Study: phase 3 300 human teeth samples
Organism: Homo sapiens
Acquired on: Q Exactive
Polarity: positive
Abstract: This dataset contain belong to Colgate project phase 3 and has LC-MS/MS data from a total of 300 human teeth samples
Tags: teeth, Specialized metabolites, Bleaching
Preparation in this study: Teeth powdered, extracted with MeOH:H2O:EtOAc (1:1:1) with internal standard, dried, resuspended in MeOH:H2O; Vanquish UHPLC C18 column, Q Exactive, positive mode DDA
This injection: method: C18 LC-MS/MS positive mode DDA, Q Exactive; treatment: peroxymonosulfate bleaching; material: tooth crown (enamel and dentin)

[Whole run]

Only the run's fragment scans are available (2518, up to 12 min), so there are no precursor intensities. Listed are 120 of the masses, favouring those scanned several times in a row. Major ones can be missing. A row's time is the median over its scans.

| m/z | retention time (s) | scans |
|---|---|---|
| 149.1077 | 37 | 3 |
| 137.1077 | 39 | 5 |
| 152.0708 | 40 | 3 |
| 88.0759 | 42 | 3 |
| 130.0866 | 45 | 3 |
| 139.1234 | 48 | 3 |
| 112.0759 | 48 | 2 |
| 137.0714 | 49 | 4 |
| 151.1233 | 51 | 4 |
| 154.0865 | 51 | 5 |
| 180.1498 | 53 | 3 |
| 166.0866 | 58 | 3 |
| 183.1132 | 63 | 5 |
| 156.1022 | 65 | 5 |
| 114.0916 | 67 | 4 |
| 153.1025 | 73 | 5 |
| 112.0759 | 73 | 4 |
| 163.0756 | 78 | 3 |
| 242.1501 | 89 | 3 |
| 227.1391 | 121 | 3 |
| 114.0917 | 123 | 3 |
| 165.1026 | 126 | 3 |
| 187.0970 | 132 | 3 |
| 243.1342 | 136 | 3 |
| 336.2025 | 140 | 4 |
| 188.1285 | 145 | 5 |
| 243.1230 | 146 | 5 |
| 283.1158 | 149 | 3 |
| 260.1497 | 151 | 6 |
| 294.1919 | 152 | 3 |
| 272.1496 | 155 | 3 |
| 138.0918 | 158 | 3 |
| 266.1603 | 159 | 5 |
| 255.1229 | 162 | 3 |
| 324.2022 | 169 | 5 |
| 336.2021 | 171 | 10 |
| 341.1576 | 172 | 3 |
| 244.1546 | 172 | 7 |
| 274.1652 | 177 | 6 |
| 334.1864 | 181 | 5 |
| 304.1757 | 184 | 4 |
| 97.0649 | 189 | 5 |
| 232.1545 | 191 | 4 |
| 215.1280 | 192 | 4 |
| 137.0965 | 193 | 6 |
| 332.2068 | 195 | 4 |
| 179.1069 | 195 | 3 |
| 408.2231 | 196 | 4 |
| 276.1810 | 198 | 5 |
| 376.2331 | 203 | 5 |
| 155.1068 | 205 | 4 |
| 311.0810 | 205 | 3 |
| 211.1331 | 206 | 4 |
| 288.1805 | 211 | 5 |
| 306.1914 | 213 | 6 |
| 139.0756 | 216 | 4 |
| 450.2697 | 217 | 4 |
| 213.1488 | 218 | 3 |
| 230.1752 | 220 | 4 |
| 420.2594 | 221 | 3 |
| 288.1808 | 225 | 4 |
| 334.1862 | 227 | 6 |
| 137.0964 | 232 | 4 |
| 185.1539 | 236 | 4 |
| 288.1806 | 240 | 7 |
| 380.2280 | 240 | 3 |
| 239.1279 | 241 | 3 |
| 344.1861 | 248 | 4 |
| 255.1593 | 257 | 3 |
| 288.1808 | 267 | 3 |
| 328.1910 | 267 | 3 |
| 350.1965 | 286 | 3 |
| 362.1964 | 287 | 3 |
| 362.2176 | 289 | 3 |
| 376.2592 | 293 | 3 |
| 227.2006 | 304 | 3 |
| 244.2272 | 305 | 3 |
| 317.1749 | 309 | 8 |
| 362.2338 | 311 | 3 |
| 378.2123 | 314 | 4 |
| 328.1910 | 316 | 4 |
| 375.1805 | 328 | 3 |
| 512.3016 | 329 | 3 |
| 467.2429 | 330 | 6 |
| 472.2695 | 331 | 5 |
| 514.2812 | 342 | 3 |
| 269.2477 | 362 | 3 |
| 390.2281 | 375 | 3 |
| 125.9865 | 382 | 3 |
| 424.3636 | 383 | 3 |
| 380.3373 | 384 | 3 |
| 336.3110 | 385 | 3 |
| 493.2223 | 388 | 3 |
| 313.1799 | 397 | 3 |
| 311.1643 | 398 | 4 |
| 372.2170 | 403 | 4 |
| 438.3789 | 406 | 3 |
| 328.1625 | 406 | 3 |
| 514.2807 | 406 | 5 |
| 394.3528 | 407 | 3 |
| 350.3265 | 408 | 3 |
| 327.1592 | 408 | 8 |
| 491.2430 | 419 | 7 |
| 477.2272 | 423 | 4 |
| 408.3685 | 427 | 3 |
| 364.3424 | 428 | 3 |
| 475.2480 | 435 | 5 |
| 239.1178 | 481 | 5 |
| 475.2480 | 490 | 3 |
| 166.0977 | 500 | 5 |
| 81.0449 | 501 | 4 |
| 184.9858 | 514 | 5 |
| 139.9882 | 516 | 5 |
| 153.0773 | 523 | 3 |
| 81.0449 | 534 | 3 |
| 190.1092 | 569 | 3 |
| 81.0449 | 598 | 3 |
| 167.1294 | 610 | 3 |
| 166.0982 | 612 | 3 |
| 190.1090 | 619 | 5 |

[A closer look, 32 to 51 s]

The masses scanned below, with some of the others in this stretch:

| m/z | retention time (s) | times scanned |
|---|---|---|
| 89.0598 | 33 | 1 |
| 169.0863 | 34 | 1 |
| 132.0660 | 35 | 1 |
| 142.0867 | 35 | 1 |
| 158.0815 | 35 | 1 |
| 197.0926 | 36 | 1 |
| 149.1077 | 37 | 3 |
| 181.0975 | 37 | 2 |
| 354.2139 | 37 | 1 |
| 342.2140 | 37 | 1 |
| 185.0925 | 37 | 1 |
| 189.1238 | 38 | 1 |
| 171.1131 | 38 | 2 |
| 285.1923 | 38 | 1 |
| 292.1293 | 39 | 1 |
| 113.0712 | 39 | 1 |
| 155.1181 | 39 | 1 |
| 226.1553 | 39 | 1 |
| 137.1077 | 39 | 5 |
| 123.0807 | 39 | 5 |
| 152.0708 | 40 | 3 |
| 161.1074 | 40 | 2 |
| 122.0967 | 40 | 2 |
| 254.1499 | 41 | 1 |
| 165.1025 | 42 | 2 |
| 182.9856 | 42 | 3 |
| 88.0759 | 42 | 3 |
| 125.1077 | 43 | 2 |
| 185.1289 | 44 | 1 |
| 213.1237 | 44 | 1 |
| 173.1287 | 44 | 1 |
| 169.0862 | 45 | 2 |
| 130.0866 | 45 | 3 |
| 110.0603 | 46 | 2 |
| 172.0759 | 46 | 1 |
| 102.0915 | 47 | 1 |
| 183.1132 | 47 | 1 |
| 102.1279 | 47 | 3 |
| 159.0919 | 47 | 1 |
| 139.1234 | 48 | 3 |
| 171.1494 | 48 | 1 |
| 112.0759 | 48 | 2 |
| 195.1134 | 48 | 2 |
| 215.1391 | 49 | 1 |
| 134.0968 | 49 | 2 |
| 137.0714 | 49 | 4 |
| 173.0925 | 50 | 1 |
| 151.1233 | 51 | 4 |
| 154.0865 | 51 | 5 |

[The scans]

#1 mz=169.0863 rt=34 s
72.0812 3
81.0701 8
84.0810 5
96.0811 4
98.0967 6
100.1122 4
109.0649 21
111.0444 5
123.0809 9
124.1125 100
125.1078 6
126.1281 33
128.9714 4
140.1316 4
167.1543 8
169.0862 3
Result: Tentative composition C9H13O3+. Much of the strong signal is not assigned to this ion.

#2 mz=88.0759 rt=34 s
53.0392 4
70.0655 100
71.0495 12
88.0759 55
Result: Likely formula C4H9NO ([M+H]+, ion C4H10NO+). This scan alone may not settle the call.
Possible structures for C4H9NO [M+H]+ (probability): 3-aminobut-3-en-2-ol, C=C(N)C(C)O 0.16 | 2-methylazetidin-2-ol, CC1(O)CCN1 0.14 | 2-(1-Aziridinyl)ethanol, OCCN1CC1 0.08 | something else 0.62
Peak formulas, by exact mass: 53.0392 C4H5+ (H2O + NH3 lost) | 70.0655 C4H8N+ (H2O lost) | 71.0495 C4H7O+ (NH3 lost) | 88.0759 precursor

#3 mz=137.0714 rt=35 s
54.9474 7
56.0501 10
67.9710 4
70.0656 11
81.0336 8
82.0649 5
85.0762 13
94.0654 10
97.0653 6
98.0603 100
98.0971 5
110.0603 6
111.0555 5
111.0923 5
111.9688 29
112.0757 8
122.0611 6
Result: Tentative composition C7H9N2O+.
Peak formulas, by exact mass: 56.0501 C3H6N+ (C4H3NO lost) | 70.0656 C4H8N+ (C3HNO lost) | 81.0336 C5H5O+ (C2H4N2 lost) | 82.0649 C5H8N+ (C2HNO lost) | 94.0654 C6H8N+ (HNCO lost) | 97.0653 C6H9O+ (CN2 lost) | 98.0603 C5H8NO+ (C2HN lost) | 110.0603 C6H8NO+ (HCN lost) | 111.0555 C5H7N2O+ (C2H2 lost)

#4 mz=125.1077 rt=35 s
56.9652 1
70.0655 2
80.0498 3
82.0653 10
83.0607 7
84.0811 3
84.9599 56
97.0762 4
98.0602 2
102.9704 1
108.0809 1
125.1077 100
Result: Tentative composition C7H13N2+.

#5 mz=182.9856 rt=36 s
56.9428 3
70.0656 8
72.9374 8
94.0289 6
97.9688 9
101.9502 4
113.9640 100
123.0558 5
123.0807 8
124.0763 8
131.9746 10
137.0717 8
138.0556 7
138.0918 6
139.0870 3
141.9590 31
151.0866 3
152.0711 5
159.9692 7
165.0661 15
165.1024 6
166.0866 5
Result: Reads as iron adduct ion (FeC5H7N2O2+).

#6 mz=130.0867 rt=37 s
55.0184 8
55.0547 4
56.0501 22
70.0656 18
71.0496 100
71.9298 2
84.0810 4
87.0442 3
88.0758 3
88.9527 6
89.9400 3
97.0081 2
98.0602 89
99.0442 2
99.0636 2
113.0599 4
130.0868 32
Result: Likely formula C6H11NO2 ([M+H]+, ion C6H12NO2+).
Peak formulas, by exact mass: 55.0184 C3H3O+ (C3H9NO lost) | 56.0501 C3H6N+ (C3H6O2 lost) | 70.0656 C4H8N+ (C2H4O2 lost) | 71.0496 C4H7O+ (C2H5NO lost) | 98.0602 C5H8NO+ (CH4O lost) | 113.0599 C6H9O2+ (NH3 lost) | 130.0868 precursor

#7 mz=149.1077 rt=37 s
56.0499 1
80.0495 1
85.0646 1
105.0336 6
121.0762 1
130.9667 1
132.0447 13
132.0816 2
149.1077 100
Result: Tentative composition C9H13N2+.

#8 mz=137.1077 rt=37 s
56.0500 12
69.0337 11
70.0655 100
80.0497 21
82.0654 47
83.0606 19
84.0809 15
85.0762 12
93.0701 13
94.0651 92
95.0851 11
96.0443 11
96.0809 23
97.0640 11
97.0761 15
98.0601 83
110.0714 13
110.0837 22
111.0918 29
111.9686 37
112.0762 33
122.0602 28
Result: Tentative composition C8H13N2+.
Peak formulas, by exact mass: 56.0500 C3H6N+ (C5H7N lost) | 70.0655 C4H8N+ (C4H5N lost) | 80.0497 C5H6N+ (C3H7N lost) | 82.0654 C5H8N+ (C3H5N lost) | 83.0606 C4H7N2+ (C4H6 lost) | 84.0809 C5H10N+ (C3H3N lost) | 85.0762 C4H9N2+ (C4H4 lost) | 93.0701 C7H9+ (CH4N2 lost) | 94.0651 C6H8N+ (C2H5N lost) | 95.0851 C7H11+ (CH2N2 lost) | 96.0809 C6H10N+ (C2H3N lost) | 97.0761 C5H9N2+ (C3H4 lost) | 111.0918 C6H11N2+ (C2H2 lost)

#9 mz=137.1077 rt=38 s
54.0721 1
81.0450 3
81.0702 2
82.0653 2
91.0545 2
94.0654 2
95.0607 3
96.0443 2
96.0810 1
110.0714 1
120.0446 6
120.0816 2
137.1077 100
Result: Tentative composition C8H13N2+.
Possible structures for C8H12N2 [M+H]+ (probability): 6-methyl-4,5,6,7-tetrahydro-3H-indazole, CC1CCC2=C(C1)N=NC2 0.14 | 4-propyl-1,6-diazaspiro[2.4]hepta-1,5-diene, CCCC1C=NCC12C=N2 0.06 | 6,7,8,9-tetrahydro-4H-pyrido[1,2-a]pyrimidine, C1=CN=C2CCCCN2C1 0.03 | something else 0.77
Peak formulas, by exact mass: 81.0450 C4H5N2+ (C4H8 lost) | 81.0702 C6H9+ (C2H4N2 lost) | 82.0653 C5H8N+ (C3H5N lost) | 91.0545 C7H7+ (CH6N2 lost) | 94.0654 C6H8N+ (C2H5N lost) | 95.0607 C5H7N2+ (C3H6 lost) | 96.0810 C6H10N+ (C2H3N lost) | 120.0816 C8H10N+ (NH3 lost) | 137.1077 precursor

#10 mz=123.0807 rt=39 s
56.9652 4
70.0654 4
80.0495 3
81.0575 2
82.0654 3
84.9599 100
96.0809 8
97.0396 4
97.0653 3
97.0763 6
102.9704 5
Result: Tentative composition C8H11O+. This scan alone may not settle the call. Much of the strong signal is not assigned to this ion.

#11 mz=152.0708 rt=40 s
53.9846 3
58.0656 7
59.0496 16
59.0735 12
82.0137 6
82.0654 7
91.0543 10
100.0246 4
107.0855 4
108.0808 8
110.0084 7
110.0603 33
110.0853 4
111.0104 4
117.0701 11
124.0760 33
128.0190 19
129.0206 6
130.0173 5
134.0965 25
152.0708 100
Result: The ion is C8H10NO2+.

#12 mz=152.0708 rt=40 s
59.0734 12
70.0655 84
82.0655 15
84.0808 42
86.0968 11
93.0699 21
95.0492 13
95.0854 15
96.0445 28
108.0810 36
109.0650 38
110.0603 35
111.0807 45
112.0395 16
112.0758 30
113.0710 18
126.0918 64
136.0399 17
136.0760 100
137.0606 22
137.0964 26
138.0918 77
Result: Tentative composition C8H10NO2+.

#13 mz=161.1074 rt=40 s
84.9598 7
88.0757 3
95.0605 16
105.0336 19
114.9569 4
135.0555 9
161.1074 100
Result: The ion is C10H13N2+. This scan alone may not settle the call.

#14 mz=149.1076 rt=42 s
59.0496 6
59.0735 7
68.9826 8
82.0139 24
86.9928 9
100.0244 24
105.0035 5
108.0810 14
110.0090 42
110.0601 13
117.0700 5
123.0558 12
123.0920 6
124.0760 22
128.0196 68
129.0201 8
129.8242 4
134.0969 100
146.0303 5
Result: The ion is C9H13N2+. This scan alone may not settle the call. Much of the strong signal is not assigned to this ion.

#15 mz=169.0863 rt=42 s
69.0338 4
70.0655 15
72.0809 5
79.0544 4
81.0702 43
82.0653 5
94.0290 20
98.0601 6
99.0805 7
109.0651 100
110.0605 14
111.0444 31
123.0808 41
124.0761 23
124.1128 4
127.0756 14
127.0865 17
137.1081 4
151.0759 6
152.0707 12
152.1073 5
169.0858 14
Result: Precursor loses C2H2O to 127.0756, C2H4O2 to 109.0651. Fragments with one fitting formula: 151.0759 C9H11O2+, 127.0865 C6H11N2O+, 127.0756 C7H11O2+, 124.0761 C7H10NO+, 111.0444 C6H7O2+, 110.0605 C6H8NO+, 109.0651 C7H9O+, 99.0805 C6H11O+, 98.0601 C5H8NO+, 94.0290 C5H4NO+, 81.0702 C6H9+. No confident formula. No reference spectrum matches.

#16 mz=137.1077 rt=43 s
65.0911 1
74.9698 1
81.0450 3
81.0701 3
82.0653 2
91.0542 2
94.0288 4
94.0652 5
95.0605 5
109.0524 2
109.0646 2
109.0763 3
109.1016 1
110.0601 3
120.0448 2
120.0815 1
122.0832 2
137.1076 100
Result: Likely formula C8H12N2 ([M+H]+, ion C8H13N2+).
Peak formulas, by exact mass: 81.0450 C4H5N2+ (C4H8 lost) | 81.0701 C6H9+ (C2H4N2 lost) | 82.0653 C5H8N+ (C3H5N lost) | 91.0542 C7H7+ (CH6N2 lost) | 94.0652 C6H8N+ (C2H5N lost) | 95.0605 C5H7N2+ (C3H6 lost) | 109.0763 C6H9N2+ (C2H4 lost) | 120.0815 C8H10N+ (NH3 lost) | 122.0832 C7H10N2+• | 137.1076 precursor

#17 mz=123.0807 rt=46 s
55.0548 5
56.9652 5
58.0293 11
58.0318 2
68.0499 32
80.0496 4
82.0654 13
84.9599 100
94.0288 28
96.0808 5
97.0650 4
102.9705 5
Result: The ion is C8H11O+. This scan alone may not settle the call. Much of the strong signal is not assigned to this ion.

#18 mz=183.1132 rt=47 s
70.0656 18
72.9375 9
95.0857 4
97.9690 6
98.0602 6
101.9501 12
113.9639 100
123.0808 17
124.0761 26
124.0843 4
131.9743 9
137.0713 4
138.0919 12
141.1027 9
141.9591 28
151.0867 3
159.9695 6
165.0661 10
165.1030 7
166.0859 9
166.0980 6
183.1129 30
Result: Tentative composition C9H15N2O2+. This scan alone may not settle the call. Much of the strong signal is not assigned to this ion.

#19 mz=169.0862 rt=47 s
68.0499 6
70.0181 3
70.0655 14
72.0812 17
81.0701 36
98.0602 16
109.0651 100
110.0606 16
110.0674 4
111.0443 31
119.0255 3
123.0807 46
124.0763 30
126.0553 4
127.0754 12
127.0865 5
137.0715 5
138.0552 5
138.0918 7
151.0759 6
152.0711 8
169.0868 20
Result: Precursor loses C2H2O to 127.0754, C2H4O2 to 109.0651. Fragments with one fitting formula: 151.0759 C9H11O2+, 127.0865 C6H11N2O+, 127.0754 C7H11O2+, 124.0763 C7H10NO+, 111.0443 C6H7O2+, 110.0606 C6H8NO+, 109.0651 C7H9O+, 98.0602 C5H8NO+, 81.0701 C6H9+. No confident formula. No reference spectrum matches.

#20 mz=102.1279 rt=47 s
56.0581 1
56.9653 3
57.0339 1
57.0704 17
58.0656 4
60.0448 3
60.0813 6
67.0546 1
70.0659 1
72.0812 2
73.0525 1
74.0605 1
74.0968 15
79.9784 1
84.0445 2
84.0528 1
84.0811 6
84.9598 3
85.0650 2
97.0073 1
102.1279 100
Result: Tentatively Triethylamine, CCN(CC)CC (C6H15N, [M+H]+). Likely class: Organonitrogen compounds.
Possible structures for C6H15N [M+H]+ (probability): Triethylamine, CCN(CC)CC 0.67 | N,N-dimethylbutylamine, CCCCN(C)C 0.03 | something else 0.30
Peak formulas, by exact mass: 57.0704 C4H9+ (C2H7N lost) | 58.0656 C3H8N+ (C3H8 lost) | 60.0813 C3H10N+ (C3H6 lost) | 72.0812 C4H10N+ (C2H6 lost) | 74.0968 C4H12N+ (C2H4 lost) | 102.1279 precursor

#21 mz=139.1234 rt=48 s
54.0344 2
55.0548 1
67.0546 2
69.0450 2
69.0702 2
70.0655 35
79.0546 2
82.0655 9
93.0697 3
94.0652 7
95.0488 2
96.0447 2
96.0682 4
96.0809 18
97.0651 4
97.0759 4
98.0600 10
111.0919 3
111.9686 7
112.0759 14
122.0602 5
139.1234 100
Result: Tentative composition C8H15N2+.
Peak formulas, by exact mass: 54.0344 C3H4N+ (C5H11N lost) | 67.0546 C5H7+ (C3H8N2 lost) | 69.0450 C3H5N2+ (C5H10 lost) | 69.0702 C5H9+ (C3H6N2 lost) | 70.0655 C4H8N+ (C4H7N lost) | 79.0546 C6H7+ (C2H8N2 lost) | 82.0655 C5H8N+ (C3H7N lost) | 93.0697 C7H9+ (CH6N2 lost) | 94.0652 C6H8N+ (C2H7N lost) | 96.0809 C6H10N+ (C2H5N lost) | 97.0759 C5H9N2+ (C3H6 lost) | 111.0919 C6H11N2+ (C2H4 lost) | 139.1234 precursor

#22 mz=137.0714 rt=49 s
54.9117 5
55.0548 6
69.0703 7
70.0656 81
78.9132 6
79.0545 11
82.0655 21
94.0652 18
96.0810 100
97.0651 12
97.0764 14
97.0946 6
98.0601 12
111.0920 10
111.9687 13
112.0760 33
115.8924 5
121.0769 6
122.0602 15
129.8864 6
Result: Tentative composition C7H9N2O+.
Possible structures for C7H10N2O2 [M+H-H2O]+ (probability): Cyclo-prolylglycine, O=C1NCC(=O)N2CCCC12 0.26 | something else 0.74
Peak formulas, by exact mass: 55.0548 C4H7+ (C3H2N2O lost) | 69.0703 C5H9+ (C2N2O lost) | 70.0656 C4H8N+ (C3HNO lost) | 79.0545 C6H7+ (CH2N2O lost) | 82.0655 C5H8N+ (C2HNO lost) | 94.0652 C6H8N+ (HNCO lost) | 97.0651 C6H9O+ (CN2 lost) | 98.0601 C5H8NO+ (C2HN lost)

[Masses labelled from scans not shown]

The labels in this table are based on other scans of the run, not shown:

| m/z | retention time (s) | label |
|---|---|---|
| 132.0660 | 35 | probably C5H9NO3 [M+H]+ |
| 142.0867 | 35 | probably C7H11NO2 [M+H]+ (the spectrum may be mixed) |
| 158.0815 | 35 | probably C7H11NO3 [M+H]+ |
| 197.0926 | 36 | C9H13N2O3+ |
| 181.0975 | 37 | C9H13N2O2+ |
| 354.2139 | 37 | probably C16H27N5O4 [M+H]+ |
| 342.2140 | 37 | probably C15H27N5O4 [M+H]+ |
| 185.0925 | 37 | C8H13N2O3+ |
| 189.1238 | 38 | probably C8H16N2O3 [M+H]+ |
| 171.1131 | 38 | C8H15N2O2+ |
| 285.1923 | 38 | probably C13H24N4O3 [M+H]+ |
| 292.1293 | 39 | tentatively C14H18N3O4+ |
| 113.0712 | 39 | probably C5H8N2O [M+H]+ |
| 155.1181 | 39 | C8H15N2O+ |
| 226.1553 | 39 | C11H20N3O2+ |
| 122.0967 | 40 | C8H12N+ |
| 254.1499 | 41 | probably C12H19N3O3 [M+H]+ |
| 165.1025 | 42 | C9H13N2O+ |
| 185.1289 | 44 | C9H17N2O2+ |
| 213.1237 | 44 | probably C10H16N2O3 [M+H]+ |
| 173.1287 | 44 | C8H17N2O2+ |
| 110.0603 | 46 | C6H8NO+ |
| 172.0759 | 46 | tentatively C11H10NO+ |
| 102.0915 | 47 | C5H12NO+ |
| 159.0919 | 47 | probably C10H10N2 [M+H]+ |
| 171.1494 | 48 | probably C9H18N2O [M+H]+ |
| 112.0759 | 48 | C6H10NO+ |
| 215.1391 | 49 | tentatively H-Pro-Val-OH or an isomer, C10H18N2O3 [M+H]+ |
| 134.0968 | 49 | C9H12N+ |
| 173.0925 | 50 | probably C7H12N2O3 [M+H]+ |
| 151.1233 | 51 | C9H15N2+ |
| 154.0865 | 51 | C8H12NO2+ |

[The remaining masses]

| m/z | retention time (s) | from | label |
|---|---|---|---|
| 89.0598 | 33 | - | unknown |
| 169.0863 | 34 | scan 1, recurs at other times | tentatively C9H13O3+ (the spectrum may be mixed) (perhaps background, or a peak's tail) |
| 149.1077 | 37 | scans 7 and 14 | tentatively C9H13N2+ |
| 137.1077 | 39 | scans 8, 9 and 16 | probably C8H12N2 [M+H]+ |
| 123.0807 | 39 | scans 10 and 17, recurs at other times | tentatively C8H11O+ (the spectrum may be mixed) (perhaps background, or a peak's tail) |
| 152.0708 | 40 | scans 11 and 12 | probably C8H10NO2+ |
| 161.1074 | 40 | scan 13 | probably C10H13N2+ |
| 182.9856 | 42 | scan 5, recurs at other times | probably an iron adduct ion (perhaps background, or a peak's tail) |
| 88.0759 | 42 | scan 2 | probably C4H9NO [M+H]+ |
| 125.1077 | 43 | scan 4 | tentatively C7H13N2+ |
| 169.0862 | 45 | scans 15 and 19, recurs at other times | unknown (perhaps background, or a peak's tail) |
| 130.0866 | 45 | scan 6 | probably C6H11NO2 [M+H]+ |
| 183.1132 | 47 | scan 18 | tentatively C9H15N2O2+ (the spectrum may be mixed) |
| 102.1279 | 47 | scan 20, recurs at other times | tentatively Triethylamine, C6H15N [M+H]+, usually a lab contaminant (perhaps background, or a peak's tail) |
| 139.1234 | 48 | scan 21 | tentatively C8H15N2+ |
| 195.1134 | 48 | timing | probably [M+H-H2O]+ of the molecule that gives 213.1237 (C10H16N2O3) |
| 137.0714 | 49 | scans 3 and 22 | tentatively C7H9N2O+ |

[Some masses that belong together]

- At 44 s, 2 masses probably come from one molecule, C10H16N2O3: 213.1237 [M+H]+ and 195.1134 [M+H-H2O]+.